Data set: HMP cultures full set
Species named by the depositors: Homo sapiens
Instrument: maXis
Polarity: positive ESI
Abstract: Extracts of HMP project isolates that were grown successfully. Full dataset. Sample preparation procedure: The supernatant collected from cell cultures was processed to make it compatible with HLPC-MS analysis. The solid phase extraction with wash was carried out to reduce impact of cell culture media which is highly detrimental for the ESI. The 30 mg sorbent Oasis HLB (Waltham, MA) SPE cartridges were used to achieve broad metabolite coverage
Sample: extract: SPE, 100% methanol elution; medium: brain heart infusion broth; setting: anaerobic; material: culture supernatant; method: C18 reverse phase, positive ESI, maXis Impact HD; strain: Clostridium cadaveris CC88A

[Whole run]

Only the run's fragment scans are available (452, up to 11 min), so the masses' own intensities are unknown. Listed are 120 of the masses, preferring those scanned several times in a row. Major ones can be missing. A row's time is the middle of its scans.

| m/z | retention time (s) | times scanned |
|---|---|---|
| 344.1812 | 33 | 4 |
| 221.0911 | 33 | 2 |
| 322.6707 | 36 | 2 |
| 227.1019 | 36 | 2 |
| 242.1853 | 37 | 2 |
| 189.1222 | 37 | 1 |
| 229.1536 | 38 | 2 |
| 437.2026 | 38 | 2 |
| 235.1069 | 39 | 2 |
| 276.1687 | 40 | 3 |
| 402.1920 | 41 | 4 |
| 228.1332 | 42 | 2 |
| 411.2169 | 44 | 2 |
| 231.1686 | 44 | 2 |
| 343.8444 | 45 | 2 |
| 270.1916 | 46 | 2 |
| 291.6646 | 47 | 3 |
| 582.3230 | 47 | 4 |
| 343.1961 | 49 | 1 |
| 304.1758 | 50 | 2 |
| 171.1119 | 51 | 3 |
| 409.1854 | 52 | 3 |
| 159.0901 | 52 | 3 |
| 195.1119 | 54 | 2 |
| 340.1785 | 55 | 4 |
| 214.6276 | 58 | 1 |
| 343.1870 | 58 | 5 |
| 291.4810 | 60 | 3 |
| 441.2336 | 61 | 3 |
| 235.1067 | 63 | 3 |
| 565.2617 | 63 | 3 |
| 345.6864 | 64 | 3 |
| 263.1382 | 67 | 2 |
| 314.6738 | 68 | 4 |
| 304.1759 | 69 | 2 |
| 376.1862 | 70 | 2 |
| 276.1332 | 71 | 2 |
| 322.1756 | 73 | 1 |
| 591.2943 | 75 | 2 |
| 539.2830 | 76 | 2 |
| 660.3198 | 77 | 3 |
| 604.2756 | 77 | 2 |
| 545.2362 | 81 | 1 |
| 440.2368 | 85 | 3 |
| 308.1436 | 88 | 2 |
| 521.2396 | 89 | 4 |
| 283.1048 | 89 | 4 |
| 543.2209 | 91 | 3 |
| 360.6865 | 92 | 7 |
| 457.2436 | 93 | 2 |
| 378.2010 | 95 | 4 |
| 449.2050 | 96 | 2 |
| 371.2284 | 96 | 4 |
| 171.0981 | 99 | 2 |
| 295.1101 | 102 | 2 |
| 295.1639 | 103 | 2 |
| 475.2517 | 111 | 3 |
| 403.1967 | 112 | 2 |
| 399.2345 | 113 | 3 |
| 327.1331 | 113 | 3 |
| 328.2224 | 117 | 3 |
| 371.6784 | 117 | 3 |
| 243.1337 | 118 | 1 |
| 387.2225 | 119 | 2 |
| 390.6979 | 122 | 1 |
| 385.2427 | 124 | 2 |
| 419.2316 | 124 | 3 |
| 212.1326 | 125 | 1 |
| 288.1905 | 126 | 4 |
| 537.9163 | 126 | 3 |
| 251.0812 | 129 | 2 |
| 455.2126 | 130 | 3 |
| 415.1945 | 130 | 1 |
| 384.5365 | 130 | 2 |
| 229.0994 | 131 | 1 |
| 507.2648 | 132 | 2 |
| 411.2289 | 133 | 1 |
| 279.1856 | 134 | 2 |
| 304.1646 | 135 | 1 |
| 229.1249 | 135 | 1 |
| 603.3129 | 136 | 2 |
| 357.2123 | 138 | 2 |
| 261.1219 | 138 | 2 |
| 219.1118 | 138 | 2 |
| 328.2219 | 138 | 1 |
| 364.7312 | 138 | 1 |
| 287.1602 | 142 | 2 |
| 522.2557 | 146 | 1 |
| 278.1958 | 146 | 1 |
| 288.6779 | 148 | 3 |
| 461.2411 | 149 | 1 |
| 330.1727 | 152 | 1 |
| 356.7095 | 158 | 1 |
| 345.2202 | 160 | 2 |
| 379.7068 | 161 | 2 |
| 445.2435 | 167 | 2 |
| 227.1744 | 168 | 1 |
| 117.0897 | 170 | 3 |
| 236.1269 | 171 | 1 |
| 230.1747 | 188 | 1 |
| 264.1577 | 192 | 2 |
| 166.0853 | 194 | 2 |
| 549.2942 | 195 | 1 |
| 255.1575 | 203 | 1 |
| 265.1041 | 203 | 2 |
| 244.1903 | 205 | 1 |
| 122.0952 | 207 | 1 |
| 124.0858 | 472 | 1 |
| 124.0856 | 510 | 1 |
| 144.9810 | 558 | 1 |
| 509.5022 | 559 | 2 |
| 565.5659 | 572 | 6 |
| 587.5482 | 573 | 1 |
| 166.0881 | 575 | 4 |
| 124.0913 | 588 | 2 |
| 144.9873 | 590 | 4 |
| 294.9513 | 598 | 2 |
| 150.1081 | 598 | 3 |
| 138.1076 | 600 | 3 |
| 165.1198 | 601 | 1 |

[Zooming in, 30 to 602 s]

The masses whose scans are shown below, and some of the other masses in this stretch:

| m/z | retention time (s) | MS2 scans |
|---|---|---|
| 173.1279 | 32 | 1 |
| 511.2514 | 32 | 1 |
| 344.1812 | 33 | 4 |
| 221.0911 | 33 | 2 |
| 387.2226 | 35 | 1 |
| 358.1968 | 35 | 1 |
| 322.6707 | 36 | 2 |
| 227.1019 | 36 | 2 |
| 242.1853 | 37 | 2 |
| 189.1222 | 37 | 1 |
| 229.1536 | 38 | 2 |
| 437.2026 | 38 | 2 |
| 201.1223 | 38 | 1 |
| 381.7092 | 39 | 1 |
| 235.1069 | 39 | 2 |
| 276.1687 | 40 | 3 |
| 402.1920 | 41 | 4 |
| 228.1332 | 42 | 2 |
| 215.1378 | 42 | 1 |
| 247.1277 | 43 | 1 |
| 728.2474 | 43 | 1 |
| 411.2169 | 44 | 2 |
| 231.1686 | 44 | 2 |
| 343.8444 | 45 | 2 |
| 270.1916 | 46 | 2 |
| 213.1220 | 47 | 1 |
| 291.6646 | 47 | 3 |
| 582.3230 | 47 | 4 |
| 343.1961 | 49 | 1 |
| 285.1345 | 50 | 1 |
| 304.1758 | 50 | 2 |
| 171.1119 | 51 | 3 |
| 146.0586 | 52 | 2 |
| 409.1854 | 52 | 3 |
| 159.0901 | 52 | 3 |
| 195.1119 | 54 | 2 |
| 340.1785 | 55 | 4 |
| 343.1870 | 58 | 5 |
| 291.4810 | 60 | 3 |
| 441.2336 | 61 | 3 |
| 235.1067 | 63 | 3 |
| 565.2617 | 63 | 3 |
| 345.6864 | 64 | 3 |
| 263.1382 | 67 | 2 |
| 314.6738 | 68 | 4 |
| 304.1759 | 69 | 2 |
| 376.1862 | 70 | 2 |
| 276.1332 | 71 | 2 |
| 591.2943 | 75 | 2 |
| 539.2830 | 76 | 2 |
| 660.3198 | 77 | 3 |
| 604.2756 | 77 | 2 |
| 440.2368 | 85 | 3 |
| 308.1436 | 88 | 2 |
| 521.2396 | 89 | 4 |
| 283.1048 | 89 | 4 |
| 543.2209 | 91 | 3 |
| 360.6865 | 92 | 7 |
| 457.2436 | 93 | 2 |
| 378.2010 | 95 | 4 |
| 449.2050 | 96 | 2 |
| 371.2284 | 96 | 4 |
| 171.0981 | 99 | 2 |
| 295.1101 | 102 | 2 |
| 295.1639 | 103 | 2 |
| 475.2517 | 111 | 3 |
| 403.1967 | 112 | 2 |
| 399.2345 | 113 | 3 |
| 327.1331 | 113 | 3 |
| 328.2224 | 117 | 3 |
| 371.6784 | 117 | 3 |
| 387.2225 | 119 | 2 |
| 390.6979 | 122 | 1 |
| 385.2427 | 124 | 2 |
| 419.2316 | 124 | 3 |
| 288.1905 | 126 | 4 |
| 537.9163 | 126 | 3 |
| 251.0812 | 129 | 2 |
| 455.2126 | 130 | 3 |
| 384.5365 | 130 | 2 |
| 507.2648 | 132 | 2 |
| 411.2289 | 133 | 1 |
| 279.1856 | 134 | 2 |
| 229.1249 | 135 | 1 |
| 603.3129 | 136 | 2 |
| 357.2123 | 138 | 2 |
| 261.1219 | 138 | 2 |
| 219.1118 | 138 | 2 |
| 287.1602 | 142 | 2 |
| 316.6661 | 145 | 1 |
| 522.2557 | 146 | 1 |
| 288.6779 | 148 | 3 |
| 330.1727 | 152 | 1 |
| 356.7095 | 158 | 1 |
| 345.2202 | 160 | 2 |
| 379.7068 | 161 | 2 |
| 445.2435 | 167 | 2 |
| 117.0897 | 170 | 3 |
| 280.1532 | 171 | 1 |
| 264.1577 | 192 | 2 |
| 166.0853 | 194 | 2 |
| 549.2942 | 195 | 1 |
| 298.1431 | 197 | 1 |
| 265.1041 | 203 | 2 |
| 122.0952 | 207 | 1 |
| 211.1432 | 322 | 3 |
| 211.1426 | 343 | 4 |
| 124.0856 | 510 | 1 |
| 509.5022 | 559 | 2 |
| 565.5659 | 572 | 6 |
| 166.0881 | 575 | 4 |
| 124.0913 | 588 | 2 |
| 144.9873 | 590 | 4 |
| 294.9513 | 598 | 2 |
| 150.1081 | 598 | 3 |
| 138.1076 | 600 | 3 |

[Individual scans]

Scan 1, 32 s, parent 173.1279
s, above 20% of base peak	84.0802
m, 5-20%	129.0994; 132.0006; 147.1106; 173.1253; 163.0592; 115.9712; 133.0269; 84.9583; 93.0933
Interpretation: Best ion formula, uncertain: C8H17N2O2+.
Annotated peaks:
- 84.0802: C5H10N+

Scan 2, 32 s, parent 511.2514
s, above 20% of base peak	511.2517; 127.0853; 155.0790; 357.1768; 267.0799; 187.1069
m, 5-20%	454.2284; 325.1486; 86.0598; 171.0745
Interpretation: Tentatively CC(NC(=O)C1CCCN1C(=O)CNC(=O)C1CC(O)CN1C(=O)C1CCCN1C(=O)CN)C(=O)O or a related isomer (C22H34N6O8, [M+H]+).
Annotated peaks:
- 511.2517: C22H35N6O8+ precursor
- 454.2284: C20H32N5O7+
- 357.1768: C15H25N4O6+
- 325.1486: C14H21N4O5+
- 187.1069: C8H15N2O3+
- 171.0745: C5H9N5O2+•
- 155.0790: C5H9N5O+•
- 127.0853: C6H11N2O+
- 86.0598: C4H8NO+

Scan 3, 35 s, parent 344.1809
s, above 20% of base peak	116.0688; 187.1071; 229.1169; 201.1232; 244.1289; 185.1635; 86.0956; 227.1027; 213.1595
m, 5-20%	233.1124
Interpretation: Composition C15H26N3O6+; not identified further.
Annotated peaks:
- 244.1289: C10H18N3O4+
- 233.1124: C9H17N2O5+
- 229.1169: C10H17N2O4+
- 227.1027: C10H15N2O4+
- 213.1595: C11H21N2O2+
- 201.1232: C9H17N2O3+
- 187.1071: C8H15N2O3+
- 185.1635: C10H21N2O+
- 86.0956: C5H12N+

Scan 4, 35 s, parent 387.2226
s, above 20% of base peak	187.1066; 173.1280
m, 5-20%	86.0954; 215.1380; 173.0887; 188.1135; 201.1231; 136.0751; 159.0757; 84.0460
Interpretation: Best ion formula, uncertain: C17H31N4O6+. A better scan would help confirm this.
Annotated peaks:
- 215.1380: C10H19N2O3+
- 201.1231: C9H17N2O3+
- 187.1066: C8H15N2O3+
- 173.1280: C8H17N2O2+
- 159.0757: C6H11N2O3+
- 136.0751: C8H10NO+
- 86.0954: C5H12N+
Chance of each structure for C17H30N4O6 [M+H]+:
- CC(C)C(NC(=O)C(N)C(C)O)C(=O)N1CCCC1C(=O)N(C)CC(=O)O: 9%
- CCC(C)C(NC(=O)C(N)CO)C(=O)N1CCCC1C(=O)NC(C)C(=O)O (in silico): 3%
- none of these: 88%

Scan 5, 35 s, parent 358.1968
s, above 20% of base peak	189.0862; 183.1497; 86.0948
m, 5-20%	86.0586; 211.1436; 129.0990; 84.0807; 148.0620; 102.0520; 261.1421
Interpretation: Best ion formula, uncertain: C16H28N3O6+.
Annotated peaks:
- 261.1421: C11H21N2O5+
- 211.1436: C11H19N2O2+
- 189.0862: C7H13N2O4+
- 183.1497: C10H19N2O+
- 86.0586: C4H8NO+
- 84.0807: C5H10N+
Chance of each structure for C16H27N3O6 [M+H]+:
- Pro-Ile-Glu, CCC(C)C(NC(=O)C1CCCN1)C(=O)NC(CCC(=O)O)C(=O)O: 19%
- Leu-Pro-Glu, CC(C)CC(N)C(=O)N1CCCC1C(=O)NC(CCC(=O)O)C(=O)O: 5%
- none of these: 76%

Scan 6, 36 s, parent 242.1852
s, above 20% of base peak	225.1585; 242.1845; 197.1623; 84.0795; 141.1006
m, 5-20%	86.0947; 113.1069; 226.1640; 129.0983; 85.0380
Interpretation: Composition C12H24N3O2+; not identified further. A better scan would help confirm this.
Annotated peaks:
- 242.1845: C12H24N3O2+ precursor
- 225.1585: C12H21N2O2+
- 113.1069: C6H13N2+
- 84.0795: C5H10N+
Chance of each structure:
- H-Lys-Leu-OH, CC(C)CC(NC(=O)C(N)CCCCN)C(=O)O as [M+H-H2O]+: 18%
- 3-(4-aminobutyl)-6-(2-methylpropyl)piperazine-2,5-dione, CC(C)CC1NC(=O)C(CCCCN)NC1=O as [M+H]+: 3%
- none of these: 79%

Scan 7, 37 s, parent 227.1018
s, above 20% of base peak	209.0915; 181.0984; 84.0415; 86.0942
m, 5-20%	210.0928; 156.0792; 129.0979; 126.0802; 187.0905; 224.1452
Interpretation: Best ion formula, uncertain: C10H15N2O4+.

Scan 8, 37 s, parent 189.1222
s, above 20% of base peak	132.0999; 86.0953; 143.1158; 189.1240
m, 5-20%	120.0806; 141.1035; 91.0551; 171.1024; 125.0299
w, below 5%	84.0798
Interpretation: Composition C8H17N2O3+; not identified further. A better scan would help confirm this.

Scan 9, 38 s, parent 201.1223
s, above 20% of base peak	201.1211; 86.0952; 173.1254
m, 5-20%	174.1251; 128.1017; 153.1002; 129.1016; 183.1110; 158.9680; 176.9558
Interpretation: Composition C9H17N2O3+; not identified further. A better scan would help confirm this.

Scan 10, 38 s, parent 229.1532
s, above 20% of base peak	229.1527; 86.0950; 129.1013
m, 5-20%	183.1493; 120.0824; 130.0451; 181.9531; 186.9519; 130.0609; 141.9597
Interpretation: Composition C11H21N2O3+; not identified further. A better scan would help confirm this.

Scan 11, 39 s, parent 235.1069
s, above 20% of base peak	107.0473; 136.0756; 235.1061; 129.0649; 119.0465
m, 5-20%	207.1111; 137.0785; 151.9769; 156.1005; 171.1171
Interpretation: Composition C12H15N2O3+; not identified further. A better scan would help confirm this.

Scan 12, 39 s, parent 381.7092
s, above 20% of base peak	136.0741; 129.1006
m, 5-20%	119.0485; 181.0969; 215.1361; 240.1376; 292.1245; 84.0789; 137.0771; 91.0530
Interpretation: No formula scored well. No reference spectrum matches.

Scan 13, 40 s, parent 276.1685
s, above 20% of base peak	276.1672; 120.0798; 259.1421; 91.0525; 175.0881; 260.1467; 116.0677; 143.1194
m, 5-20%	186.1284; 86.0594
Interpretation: Precursor loses NH3 to 259.1421. Candidate ion formulas, none certain: C15H22N3O2+ 0.64. The first would be C15H21N3O2 as [M+H]+. If C15H22N3O2+: assigned product ions: 259.1421 C15H19N2O2+, 186.1284 C13H16N+, 86.0594 C4H8NO+. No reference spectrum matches.

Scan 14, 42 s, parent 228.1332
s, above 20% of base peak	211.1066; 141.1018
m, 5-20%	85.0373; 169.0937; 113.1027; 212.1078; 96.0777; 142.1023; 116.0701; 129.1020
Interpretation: C10H18N3O3+; most likely C10H17N3O3 as [M+H]+. No structure assigned. Class: Carboxylic acids and derivatives. A better scan would help confirm this.
Annotated peaks:
- 211.1066: C10H15N2O3+
- 141.1018: C7H13N2O+
- 116.0701: C5H10NO2+
Chance of each structure for C10H17N3O3 [M+H]+:
- CC(C)CC1NC(=O)C(CC(N)=O)NC1=O: 27%
- Cordycedipeptide A, CCC(C)C1NC(=O)C(CC(N)=O)NC1=O: 11%
- none of these: 62%

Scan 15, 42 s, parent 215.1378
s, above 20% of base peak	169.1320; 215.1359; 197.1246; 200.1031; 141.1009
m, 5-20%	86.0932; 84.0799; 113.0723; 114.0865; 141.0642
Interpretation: Precursor loses CH2O2 to 169.1320. Low-mass fragments fit 84.0799 C5H10N+. No formula scored well. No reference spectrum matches.

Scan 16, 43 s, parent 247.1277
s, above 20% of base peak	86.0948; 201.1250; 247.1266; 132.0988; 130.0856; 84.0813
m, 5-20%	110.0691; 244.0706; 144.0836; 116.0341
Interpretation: C10H19N2O5+; most likely C10H18N2O5 as [M+H]+. No structure assigned.

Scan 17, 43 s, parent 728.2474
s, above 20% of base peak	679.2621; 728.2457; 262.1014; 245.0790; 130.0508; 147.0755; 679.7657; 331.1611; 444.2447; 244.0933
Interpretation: Low-mass fragments fit 147.0755 C5H11N2O3+. No formula scored well. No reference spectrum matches.

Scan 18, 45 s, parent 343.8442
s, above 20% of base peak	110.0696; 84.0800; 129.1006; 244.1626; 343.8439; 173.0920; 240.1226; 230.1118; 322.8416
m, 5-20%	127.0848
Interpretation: Low-mass fragments fit 84.0800 C5H10N+. No formula scored well. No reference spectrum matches.

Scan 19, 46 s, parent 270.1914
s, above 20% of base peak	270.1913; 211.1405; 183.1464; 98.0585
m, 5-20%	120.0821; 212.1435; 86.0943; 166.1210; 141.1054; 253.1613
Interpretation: Best ion formula, uncertain: C12H24N5O2+. A better scan would help confirm this.

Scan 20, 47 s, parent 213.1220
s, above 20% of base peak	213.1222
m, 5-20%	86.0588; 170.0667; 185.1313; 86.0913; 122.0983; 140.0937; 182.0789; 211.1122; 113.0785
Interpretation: Best ion formula, uncertain: C10H17N2O3+. A better scan would help confirm this.

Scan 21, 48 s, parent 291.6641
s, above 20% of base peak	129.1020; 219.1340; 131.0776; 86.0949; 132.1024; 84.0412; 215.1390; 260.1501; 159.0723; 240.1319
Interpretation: No formula scored well. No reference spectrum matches.

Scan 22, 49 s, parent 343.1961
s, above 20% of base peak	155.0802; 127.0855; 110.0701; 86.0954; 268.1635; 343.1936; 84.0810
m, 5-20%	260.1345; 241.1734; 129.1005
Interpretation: C15H27N4O5+; most likely C15H26N4O5 as [M+H]+. No structure assigned. A better scan would help confirm this.
Annotated peaks:
- 343.1936: C15H27N4O5+ precursor
- 268.1635: C13H22N3O3+
- 155.0802: C7H11N2O2+
- 127.0855: C6H11N2O+
- 110.0701: C5H8N3+
- 86.0954: C5H12N+
- 84.0810: C5H10N+

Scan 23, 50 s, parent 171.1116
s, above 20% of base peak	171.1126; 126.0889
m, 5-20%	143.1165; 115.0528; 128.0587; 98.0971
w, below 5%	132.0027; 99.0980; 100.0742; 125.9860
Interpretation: Composition C8H15N2O2+; not identified further. A better scan would help confirm this.

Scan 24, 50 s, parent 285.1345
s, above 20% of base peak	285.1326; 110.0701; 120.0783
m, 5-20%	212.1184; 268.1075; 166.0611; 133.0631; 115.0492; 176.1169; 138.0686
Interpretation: Best ion formula, uncertain: C15H17N4O2+. A better scan would help confirm this.

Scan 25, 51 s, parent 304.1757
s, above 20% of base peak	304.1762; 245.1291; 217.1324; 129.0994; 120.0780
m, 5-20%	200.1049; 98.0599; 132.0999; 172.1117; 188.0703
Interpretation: Tentatively N=C(N)NCCCC1NC(=O)C(Cc2ccccc2)NC1=O or a related isomer (C15H21N5O2, [M+H]+).
Annotated peaks:
- 304.1762: C15H22N5O2+ precursor
- 245.1291: C14H17N2O2+
- 217.1324: C13H17N2O+
- 188.0703: C11H10NO2+
- 172.1117: C12H14N+
- 98.0599: C5H8NO+

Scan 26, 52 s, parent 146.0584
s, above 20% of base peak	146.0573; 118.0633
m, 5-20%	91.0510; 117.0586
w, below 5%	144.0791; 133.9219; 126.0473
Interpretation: Best ion formula, uncertain: C7H9NNaO+. A better scan would help confirm this.
Annotated peaks:
- 146.0573: C7H9NNaO+ precursor
- 118.0633: C6H9NNa+
Chance of each structure for C7H9NO [M+Na]+:
- 4-(Methylamino)phenol, CNc1ccc(O)cc1: 10%
- none of these: 90%

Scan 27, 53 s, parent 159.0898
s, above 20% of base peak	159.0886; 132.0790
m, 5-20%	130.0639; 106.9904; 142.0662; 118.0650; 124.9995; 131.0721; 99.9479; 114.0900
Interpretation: Precursor loses HCN to 132.0790. Low-mass fragments fit 118.0650 C8H8N+. No formula scored well. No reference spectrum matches.

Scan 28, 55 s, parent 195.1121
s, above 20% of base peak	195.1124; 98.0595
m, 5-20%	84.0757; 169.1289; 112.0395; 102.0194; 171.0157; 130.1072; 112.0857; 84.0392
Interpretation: Composition C10H15N2O2+; not identified further. A better scan would help confirm this.

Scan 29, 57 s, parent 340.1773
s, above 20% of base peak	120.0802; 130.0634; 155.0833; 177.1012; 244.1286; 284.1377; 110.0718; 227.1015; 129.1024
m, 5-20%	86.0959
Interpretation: Tentatively Alogliptin, Cn1c(=O)cc(N2CCCC(N)C2)n(Cc2ccccc2C#N)c1=O (C18H21N5O2, [M+H]+). A better scan would help confirm this.
Annotated peaks:
- 284.1377: C16H18N3O2+
- 177.1012: C10H13N2O+
- 110.0718: C5H8N3+
- 86.0959: C5H12N+
Chance of each structure for C18H21N5O2 [M+H]+:
- Alogliptin, Cn1c(=O)cc(N2CCCC(N)C2)n(Cc2ccccc2C#N)c1=O: 54%
- none of these: 46%

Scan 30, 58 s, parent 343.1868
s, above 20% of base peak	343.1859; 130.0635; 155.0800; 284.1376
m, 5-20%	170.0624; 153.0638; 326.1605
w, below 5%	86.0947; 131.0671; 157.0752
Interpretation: Tentatively NC(N)=NCCCC1NC(=O)C(Cc2c[nH]c3ccccc23)NC1=O or a related isomer (C17H22N6O2, [M+H]+). Class: Indoles and derivatives.
Annotated peaks:
- 343.1859: C17H23N6O2+ precursor
- 326.1605: C17H20N5O2+
- 284.1376: C16H18N3O2+
- 157.0752: C10H9N2+
- 153.0638: C5H7N5O+•
- 130.0635: C9H8N+

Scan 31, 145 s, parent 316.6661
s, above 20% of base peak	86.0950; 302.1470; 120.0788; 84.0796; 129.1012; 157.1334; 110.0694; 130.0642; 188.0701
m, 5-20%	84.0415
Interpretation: Low-mass fragments fit 86.0950 C5H12N+, 84.0796 C5H10N+. No formula scored well. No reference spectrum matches.

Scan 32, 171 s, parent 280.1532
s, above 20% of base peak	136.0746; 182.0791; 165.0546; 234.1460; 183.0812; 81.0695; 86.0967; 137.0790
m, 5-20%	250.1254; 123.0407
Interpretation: Best ion formula, uncertain: C15H22NO4+. A better scan would help confirm this.

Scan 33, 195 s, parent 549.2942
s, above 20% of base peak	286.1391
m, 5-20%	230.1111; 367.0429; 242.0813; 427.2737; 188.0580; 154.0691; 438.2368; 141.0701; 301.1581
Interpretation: Low-mass fragments fit 141.0701 C11H9+. No formula scored well. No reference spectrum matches.

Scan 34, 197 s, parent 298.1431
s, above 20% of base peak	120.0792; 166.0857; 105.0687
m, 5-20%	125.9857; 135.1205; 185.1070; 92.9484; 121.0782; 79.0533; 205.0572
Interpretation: C18H20NO3+; most likely C18H19NO3 as [M+H]+. No structure assigned. A better scan would help confirm this.
Annotated peaks:
- 166.0857: C9H12NO2+
- 105.0687: C8H9+
- 79.0533: C6H7+
Chance of each structure for C18H19NO3 [M+H]+:
- 3-phenyl-2-(3-phenylpropanoylamino)propanoic acid, O=C(CCc1ccccc1)NC(Cc1ccccc1)C(=O)O: 12%
- 2-[[2-(4-methylphenyl)acetyl]amino]-3-phenylpropanoic acid, Cc1ccc(CC(=O)NC(Cc2ccccc2)C(=O)O)cc1: 9%
- none of these: 79%

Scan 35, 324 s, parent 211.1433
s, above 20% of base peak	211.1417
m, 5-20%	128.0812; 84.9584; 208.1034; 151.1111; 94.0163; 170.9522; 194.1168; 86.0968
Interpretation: C11H19N2O2+; most likely C11H18N2O2 as [M+H]+. No structure assigned.

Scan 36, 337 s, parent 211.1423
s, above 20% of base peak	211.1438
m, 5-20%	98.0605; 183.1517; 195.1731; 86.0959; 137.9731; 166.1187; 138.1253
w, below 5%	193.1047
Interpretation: Composition C11H19N2O2+; not identified further. A better scan would help confirm this.

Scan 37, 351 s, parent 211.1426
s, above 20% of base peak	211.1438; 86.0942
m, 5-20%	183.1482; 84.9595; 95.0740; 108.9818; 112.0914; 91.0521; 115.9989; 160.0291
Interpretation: Composition C11H19N2O2+; not identified further. A better scan would help confirm this.

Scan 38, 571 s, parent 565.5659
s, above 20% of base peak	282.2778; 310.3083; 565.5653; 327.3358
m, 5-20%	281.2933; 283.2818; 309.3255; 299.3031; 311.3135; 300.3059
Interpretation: Likely N-[2-(hexadecanoylamino)ethyl]octadecanamide, CCCCCCCCCCCCCCCCCC(=O)NCCNC(=O)CCCCCCCCCCCCCCC or a close isomer (C36H72N2O2, [M+H]+).
Annotated peaks:
- 565.5653: C36H73N2O2+ precursor
- 327.3358: C20H43N2O+
- 310.3083: C20H40NO+
- 309.3255: C20H41N2+
- 299.3031: C18H39N2O+
- 282.2778: C18H36NO+
- 281.2933: C18H37N2+

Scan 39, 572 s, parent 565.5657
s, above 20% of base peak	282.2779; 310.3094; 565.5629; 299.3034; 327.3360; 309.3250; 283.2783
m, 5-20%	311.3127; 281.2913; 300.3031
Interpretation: Likely N-[2-(hexadecanoylamino)ethyl]octadecanamide, CCCCCCCCCCCCCCCCCC(=O)NCCNC(=O)CCCCCCCCCCCCCCC or a close isomer (C36H72N2O2, [M+H]+). Class: Fatty Acyls.
Annotated peaks:
- 565.5629: C36H73N2O2+ precursor
- 327.3360: C20H43N2O+
- 310.3094: C20H40NO+
- 309.3250: C20H41N2+
- 299.3034: C18H39N2O+
- 282.2779: C18H36NO+

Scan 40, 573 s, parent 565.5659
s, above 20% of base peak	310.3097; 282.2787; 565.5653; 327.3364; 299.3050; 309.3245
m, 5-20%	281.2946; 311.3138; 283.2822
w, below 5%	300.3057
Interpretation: Likely N-[2-(hexadecanoylamino)ethyl]octadecanamide, CCCCCCCCCCCCCCCCCC(=O)NCCNC(=O)CCCCCCCCCCCCCCC or a close isomer (C36H72N2O2, [M+H]+).
Annotated peaks:
- 565.5653: C36H73N2O2+ precursor
- 327.3364: C20H43N2O+
- 310.3097: C20H40NO+
- 309.3245: C20H41N2+
- 299.3050: C18H39N2O+
- 282.2787: C18H36NO+
- 281.2946: C18H37N2+

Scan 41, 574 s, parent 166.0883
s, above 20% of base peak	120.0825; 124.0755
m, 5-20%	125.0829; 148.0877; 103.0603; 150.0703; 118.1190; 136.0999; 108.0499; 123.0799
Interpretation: No formula scored well. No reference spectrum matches.

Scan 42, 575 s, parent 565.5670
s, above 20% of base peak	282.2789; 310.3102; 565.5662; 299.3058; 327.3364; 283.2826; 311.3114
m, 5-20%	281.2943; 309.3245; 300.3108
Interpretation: Likely N-[2-(hexadecanoylamino)ethyl]octadecanamide, CCCCCCCCCCCCCCCCCC(=O)NCCNC(=O)CCCCCCCCCCCCCCC or a close isomer (C36H72N2O2, [M+H]+).
Annotated peaks:
- 565.5662: C36H73N2O2+ precursor
- 327.3364: C20H43N2O+
- 310.3102: C20H40NO+
- 309.3245: C20H41N2+
- 299.3058: C18H39N2O+
- 282.2789: C18H36NO+
- 281.2943: C18H37N2+

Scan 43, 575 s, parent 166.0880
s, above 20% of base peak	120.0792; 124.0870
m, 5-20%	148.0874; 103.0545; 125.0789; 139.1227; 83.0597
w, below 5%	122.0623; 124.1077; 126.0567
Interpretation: Low-mass fragments fit 103.0545 C8H7+. No formula scored well. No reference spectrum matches.

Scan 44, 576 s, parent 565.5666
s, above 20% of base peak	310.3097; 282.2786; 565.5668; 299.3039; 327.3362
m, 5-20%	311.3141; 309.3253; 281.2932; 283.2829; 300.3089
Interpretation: Likely N-[2-(hexadecanoylamino)ethyl]octadecanamide, CCCCCCCCCCCCCCCCCC(=O)NCCNC(=O)CCCCCCCCCCCCCCC or a close isomer (C36H72N2O2, [M+H]+).
Annotated peaks:
- 565.5668: C36H73N2O2+ precursor
- 327.3362: C20H43N2O+
- 310.3097: C20H40NO+
- 309.3253: C20H41N2+
- 299.3039: C18H39N2O+
- 282.2786: C18H36NO+
- 281.2932: C18H37N2+

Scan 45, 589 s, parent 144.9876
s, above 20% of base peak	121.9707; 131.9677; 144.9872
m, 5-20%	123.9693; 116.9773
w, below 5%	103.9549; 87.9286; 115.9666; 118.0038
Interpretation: Likely inorganic or metal-containing ion.

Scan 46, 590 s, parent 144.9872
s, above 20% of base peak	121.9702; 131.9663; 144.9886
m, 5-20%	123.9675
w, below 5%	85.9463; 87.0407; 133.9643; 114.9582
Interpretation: Likely inorganic or metal-containing ion.

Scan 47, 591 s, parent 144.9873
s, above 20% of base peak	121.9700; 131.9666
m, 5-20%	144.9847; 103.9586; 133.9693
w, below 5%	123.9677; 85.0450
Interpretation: Likely inorganic or metal-containing ion.

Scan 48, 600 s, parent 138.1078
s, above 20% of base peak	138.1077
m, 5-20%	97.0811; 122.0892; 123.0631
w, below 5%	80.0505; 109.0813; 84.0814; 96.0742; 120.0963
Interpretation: Precursor loses H2O to 120.0963. No formula scored well. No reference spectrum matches.

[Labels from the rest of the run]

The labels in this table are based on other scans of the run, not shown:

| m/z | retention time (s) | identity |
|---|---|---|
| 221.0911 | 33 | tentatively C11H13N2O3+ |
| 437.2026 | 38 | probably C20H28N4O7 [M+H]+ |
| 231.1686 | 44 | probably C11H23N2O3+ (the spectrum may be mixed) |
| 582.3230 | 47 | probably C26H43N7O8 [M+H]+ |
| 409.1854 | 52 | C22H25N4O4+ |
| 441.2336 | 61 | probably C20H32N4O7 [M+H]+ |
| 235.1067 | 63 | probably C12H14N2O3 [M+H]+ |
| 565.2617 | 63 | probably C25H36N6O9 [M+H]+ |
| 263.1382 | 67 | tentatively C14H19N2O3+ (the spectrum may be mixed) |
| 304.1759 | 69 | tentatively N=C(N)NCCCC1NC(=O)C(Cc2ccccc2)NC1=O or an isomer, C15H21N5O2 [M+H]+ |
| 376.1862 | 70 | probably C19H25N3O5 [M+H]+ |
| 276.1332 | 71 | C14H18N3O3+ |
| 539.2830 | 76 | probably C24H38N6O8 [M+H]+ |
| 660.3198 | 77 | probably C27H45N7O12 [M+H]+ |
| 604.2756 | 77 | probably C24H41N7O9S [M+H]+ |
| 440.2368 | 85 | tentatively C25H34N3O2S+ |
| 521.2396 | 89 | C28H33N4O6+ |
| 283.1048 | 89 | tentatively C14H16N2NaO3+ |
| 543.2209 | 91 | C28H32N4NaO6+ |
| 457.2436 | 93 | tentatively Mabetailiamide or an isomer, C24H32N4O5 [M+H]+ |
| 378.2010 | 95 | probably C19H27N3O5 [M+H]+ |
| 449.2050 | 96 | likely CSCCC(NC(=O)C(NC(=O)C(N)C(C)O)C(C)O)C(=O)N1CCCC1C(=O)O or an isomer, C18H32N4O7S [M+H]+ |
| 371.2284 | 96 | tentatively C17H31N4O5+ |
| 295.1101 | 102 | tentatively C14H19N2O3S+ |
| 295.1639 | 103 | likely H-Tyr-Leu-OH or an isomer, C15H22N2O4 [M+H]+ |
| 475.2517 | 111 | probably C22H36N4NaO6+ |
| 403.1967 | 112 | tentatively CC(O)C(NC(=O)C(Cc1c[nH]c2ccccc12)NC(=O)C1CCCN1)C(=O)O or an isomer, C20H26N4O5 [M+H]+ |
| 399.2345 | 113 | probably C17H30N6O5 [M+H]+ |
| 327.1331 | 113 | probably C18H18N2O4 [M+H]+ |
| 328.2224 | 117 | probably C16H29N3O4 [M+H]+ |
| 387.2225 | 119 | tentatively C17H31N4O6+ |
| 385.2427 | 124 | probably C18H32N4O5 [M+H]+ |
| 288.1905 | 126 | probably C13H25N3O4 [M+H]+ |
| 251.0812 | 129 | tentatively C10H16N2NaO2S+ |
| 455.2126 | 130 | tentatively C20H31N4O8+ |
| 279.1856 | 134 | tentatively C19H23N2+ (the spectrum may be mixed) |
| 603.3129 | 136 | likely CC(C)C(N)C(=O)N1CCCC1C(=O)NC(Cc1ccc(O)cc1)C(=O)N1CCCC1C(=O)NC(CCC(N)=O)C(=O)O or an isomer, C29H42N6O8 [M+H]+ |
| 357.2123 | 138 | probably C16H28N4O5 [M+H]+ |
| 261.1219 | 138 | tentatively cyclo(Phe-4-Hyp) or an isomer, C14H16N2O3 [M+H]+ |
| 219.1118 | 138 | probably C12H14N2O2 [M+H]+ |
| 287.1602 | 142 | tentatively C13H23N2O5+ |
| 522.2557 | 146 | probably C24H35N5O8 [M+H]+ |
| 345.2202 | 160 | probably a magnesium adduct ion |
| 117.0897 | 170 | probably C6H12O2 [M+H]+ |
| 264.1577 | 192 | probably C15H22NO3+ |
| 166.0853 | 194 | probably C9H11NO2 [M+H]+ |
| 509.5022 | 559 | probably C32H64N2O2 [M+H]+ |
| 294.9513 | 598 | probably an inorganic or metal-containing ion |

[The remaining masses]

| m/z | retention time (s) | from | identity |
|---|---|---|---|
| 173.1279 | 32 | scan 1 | tentatively C8H17N2O2+ |
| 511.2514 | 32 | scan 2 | tentatively CC(NC(=O)C1CCCN1C(=O)CNC(=O)C1CC(O)CN1C(=O)C1CCCN1C(=O)CN)C(=O)O or an isomer, C22H34N6O8 [M+H]+ |
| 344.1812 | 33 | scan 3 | C15H26N3O6+ |
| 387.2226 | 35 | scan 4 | tentatively C17H31N4O6+ |
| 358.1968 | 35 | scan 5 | tentatively C16H28N3O6+ |
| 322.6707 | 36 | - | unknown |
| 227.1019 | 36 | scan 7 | tentatively C10H15N2O4+ |
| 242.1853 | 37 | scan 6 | probably C12H24N3O2+ |
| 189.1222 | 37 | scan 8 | probably C8H17N2O3+ |
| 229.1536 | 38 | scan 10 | probably C11H21N2O3+ |
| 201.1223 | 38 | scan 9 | probably C9H17N2O3+ |
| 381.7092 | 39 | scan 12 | unknown |
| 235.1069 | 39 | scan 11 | probably C12H15N2O3+ |
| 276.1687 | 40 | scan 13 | unknown |
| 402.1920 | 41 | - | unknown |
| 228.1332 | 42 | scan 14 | probably C10H17N3O3 [M+H]+ |
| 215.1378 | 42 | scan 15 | unknown |
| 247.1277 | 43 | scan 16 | probably C10H18N2O5 [M+H]+ |
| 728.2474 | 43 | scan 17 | unknown |
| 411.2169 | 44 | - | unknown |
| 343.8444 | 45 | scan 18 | unknown |
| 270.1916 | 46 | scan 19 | tentatively C12H24N5O2+ |
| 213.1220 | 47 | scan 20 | tentatively C10H17N2O3+ |
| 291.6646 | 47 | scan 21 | unknown |
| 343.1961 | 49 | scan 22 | probably C15H26N4O5 [M+H]+ |
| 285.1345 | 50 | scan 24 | tentatively C15H17N4O2+ |
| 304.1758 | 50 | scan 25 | tentatively N=C(N)NCCCC1NC(=O)C(Cc2ccccc2)NC1=O or an isomer, C15H21N5O2 [M+H]+ |
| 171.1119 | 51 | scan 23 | probably C8H15N2O2+ |
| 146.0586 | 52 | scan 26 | tentatively C7H9NNaO+ |
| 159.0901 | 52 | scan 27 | unknown |
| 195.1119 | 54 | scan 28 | probably C10H15N2O2+ |
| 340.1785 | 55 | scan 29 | tentatively Alogliptin, C18H21N5O2 [M+H]+ |
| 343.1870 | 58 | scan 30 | tentatively NC(N)=NCCCC1NC(=O)C(Cc2c[nH]c3ccccc23)NC1=O or an isomer, C17H22N6O2 [M+H]+ |
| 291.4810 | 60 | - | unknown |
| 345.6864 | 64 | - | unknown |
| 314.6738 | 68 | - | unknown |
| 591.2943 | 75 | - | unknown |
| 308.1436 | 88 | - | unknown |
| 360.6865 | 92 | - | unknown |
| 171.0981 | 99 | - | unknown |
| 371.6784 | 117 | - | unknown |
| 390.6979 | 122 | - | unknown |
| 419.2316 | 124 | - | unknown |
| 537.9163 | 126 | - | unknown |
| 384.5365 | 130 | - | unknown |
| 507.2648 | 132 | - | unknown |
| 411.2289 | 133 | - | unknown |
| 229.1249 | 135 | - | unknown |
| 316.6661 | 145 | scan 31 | unknown |
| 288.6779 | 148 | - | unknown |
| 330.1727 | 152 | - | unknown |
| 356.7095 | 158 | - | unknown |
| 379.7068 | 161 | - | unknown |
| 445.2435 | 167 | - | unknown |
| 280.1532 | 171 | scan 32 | tentatively C15H22NO4+ |
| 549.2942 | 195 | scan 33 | unknown |
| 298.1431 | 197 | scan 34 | probably C18H19NO3 [M+H]+ |
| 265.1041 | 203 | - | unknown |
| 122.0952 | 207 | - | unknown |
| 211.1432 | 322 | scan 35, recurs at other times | probably C11H18N2O2 [M+H]+ (perhaps background, or a peak's tail) |
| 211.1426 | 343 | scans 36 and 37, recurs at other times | probably C11H19N2O2+ (perhaps background, or a peak's tail) |
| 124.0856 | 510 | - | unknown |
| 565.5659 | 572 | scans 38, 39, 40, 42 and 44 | likely N-[2-(hexadecanoylamino)ethyl]octadecanamide or an isomer, C36H72N2O2 [M+H]+, usually a lab contaminant |
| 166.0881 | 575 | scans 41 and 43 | unknown |
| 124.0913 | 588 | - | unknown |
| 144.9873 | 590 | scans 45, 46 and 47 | probably an inorganic or metal-containing ion |
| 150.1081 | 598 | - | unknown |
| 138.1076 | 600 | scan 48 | unknown |